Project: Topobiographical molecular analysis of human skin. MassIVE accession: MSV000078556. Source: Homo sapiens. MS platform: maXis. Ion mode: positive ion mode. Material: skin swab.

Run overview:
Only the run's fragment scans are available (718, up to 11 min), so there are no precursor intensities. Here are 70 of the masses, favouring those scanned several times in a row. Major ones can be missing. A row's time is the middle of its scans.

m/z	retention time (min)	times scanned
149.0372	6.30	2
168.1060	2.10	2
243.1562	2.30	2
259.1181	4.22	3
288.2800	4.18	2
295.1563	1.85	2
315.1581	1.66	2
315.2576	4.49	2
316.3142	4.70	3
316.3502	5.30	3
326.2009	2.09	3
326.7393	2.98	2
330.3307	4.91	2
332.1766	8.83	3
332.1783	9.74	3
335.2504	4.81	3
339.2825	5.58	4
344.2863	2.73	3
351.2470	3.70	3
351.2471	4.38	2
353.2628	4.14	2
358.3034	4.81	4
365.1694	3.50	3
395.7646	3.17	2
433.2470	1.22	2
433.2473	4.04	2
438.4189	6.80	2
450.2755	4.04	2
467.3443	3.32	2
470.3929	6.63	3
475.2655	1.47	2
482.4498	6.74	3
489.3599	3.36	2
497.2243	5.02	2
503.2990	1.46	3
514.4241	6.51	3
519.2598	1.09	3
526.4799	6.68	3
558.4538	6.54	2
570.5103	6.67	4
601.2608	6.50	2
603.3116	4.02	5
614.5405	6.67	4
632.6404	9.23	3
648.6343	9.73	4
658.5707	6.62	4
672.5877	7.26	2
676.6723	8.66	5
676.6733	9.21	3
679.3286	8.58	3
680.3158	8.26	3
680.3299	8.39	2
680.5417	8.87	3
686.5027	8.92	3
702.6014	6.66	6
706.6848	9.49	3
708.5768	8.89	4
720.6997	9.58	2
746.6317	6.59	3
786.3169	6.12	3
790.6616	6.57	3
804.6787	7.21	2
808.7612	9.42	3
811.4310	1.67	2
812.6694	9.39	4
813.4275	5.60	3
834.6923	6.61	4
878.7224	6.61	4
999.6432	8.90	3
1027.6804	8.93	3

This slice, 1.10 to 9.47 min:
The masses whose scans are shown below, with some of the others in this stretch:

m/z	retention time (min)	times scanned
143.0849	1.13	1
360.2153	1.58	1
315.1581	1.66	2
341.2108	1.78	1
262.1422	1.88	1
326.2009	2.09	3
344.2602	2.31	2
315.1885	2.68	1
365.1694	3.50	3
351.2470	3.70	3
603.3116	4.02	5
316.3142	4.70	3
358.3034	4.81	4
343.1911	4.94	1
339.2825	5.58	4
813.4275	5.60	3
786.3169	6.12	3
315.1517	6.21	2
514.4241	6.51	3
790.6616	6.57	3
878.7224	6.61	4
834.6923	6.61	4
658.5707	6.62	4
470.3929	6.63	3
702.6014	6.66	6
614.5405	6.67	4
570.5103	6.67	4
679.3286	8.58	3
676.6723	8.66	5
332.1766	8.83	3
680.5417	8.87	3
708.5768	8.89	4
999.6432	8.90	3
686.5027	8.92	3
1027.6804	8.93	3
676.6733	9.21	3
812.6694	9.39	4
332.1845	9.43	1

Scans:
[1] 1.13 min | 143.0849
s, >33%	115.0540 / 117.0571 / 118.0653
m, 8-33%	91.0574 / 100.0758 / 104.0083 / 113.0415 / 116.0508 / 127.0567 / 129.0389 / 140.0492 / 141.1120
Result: Best ion formula, uncertain: C11H11+.

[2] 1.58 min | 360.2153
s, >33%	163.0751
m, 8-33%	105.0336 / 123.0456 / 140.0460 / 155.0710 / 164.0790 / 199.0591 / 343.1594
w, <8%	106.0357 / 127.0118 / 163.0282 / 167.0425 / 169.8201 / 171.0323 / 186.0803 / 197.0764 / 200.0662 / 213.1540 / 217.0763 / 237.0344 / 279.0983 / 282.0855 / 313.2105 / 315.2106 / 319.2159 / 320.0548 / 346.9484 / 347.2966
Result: Best ion formula, uncertain: C21H30NO4+. This ion alone may not settle the call.
Annotated peaks: m/z 163.0751 C10H11O2+; m/z 155.0710 C8H11O3+; m/z 105.0336 C7H5O+

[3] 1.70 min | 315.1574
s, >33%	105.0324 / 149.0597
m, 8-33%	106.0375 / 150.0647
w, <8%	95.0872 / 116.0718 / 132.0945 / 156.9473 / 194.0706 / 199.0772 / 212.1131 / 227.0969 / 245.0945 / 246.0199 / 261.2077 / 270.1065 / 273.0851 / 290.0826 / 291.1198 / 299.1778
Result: Best ion formula, uncertain: C17H24NaO4+.
Chance of each structure for C17H24O4 [M+Na]+: 0.19 2-octanoyloxyethyl benzoate, CCCCCCCC(=O)OCCOC(=O)c1ccccc1; 0.05 2-(2-ethylhexanoyloxy)ethyl benzoate, CCCCC(CC)C(=O)OCCOC(=O)c1ccccc1; 0.76 other
Annotated peaks: m/z 149.0597 C9H9O2+

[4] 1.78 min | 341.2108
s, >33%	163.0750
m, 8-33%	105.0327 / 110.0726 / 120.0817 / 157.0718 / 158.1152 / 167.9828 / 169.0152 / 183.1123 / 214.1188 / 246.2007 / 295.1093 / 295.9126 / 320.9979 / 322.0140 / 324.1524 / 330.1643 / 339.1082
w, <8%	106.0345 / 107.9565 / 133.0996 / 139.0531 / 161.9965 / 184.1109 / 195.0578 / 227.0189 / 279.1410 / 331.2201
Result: Best ion formula, uncertain: C22H29O3+.
Annotated peaks: m/z 163.0750 C10H11O2+; m/z 139.0531 C11H7+; m/z 133.0996 C10H13+; m/z 105.0327 C7H5O+

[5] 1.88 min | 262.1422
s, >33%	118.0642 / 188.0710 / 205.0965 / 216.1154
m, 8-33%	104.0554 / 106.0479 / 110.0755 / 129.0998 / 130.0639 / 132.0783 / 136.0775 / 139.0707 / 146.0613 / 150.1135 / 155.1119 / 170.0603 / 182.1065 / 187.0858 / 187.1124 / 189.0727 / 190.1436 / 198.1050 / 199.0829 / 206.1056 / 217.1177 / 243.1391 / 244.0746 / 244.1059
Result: Best ion formula, uncertain: C15H20NO3+.

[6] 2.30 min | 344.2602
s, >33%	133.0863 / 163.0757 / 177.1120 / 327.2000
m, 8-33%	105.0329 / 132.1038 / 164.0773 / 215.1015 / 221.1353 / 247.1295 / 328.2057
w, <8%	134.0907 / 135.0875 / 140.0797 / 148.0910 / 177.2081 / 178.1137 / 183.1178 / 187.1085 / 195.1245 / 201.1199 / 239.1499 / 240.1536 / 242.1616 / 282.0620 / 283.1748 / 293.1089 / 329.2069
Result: Best ion formula, uncertain: C22H34NO2+. This scan alone may not settle the call. Much of the strong signal is not assigned to this ion.

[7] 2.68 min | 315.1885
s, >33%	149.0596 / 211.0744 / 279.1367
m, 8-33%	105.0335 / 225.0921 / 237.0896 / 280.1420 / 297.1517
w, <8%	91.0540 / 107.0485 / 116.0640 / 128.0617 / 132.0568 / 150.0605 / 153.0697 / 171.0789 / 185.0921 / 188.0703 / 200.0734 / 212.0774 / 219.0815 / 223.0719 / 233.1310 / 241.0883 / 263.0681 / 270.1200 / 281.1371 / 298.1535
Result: Reads as calcium adduct ion (CaC12H32N2O3Na+).

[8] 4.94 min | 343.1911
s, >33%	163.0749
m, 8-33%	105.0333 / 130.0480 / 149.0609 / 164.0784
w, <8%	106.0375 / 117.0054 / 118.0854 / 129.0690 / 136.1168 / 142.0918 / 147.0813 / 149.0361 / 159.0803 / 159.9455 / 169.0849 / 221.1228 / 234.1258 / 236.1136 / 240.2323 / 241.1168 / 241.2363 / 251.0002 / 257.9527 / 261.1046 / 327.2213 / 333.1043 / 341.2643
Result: Best ion formula, uncertain: C21H27O4+.
Annotated peaks: m/z 169.0849 C9H13O3+; m/z 163.0749 C10H11O2+; m/z 159.0803 C11H11O+; m/z 147.0813 C10H11O+; m/z 129.0690 C10H9+; m/z 105.0333 C7H5O+

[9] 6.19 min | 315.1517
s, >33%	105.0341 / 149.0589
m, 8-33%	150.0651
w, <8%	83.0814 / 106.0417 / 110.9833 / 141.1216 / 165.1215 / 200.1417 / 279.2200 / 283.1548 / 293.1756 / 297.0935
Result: Best ion formula, uncertain: C17H24NaO4+.
Chance of each structure for C17H24O4 [M+Na]+: 0.20 2-octanoyloxyethyl benzoate, CCCCCCCC(=O)OCCOC(=O)c1ccccc1; 0.05 2-(2-ethylhexanoyloxy)ethyl benzoate, CCCCC(CC)C(=O)OCCOC(=O)c1ccccc1; 0.75 other
Annotated peaks: m/z 149.0589 C9H9O2+; m/z 105.0341 C7H5O+

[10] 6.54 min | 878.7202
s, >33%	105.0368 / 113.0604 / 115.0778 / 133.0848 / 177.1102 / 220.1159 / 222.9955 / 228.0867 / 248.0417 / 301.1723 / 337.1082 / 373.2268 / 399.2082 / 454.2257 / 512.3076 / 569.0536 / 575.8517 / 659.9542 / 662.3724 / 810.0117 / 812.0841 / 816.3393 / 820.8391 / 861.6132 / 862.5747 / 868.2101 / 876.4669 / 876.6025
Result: Best ion formula, uncertain: C56H96NO6+. This scan alone may not settle the call.

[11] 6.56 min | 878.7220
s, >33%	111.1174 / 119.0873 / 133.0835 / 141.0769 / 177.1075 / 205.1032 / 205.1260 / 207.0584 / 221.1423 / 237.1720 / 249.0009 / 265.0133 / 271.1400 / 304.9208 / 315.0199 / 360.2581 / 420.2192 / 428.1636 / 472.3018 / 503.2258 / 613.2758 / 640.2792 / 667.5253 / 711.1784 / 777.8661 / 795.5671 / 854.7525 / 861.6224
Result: Best ion formula, uncertain: C56H96NO6+.

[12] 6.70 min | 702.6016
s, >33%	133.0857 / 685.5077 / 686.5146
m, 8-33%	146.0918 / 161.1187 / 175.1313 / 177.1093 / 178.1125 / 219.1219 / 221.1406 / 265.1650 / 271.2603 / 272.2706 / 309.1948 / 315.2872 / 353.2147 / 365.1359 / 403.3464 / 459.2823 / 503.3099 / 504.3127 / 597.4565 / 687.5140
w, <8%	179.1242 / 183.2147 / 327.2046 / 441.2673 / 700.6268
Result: Best ion formula, uncertain: C44H80NO5+.

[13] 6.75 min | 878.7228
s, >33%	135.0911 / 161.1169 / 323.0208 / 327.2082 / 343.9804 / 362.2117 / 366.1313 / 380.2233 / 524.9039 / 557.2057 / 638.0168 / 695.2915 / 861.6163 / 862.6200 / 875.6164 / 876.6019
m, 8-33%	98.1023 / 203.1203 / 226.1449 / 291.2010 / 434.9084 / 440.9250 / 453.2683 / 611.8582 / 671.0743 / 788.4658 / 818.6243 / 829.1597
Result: Best ion formula, uncertain: C56H96NO6+.

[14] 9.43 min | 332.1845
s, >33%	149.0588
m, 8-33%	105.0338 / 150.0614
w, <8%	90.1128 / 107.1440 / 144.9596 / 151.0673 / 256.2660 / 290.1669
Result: Best ion formula, uncertain: C19H26NO4+. This scan alone may not settle the call.
Annotated peaks: m/z 149.0588 C9H9O2+; m/z 105.0338 C7H5O+

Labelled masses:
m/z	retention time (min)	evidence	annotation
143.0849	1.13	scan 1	tentatively C11H11+
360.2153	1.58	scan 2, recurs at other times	tentatively C21H30NO4+ (perhaps background, or a peak's tail)
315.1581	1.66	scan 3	tentatively C17H24NaO4+
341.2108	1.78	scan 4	tentatively C22H29O3+
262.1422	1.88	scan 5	tentatively C15H20NO3+
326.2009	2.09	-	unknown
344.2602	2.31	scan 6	tentatively C22H34NO2+ (the spectrum may be mixed)
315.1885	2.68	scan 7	probably a calcium adduct ion
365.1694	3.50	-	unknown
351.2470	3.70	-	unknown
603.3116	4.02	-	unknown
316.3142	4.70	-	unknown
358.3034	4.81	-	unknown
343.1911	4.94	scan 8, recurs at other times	tentatively C21H27O4+ (perhaps background, or a peak's tail)
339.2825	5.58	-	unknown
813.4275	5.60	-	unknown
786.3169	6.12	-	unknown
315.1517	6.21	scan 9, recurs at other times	tentatively C17H24NaO4+ (perhaps background, or a peak's tail)
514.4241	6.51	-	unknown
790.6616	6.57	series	likely a PEG-type polymer or detergent, in a series 44.026 Da apart in neutral mass
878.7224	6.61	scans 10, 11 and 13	tentatively C56H96NO6+, in a PEG-type series, so probably a contaminant
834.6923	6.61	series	likely a PEG-type polymer or detergent, in a series 44.026 Da apart in neutral mass
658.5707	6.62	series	likely a PEG-type polymer or detergent, in a series 44.026 Da apart in neutral mass
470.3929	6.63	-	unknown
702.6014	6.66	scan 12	tentatively C44H80NO5+, in a PEG-type series, so probably a contaminant
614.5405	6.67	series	likely a PEG-type polymer or detergent, in a series 44.026 Da apart in neutral mass
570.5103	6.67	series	likely a PEG-type polymer or detergent, in a series 44.026 Da apart in neutral mass
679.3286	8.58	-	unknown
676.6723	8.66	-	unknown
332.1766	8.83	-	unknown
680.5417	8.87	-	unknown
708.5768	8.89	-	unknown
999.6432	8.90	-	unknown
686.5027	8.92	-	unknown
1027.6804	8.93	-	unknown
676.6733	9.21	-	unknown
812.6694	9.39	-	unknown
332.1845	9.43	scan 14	tentatively C19H26NO4+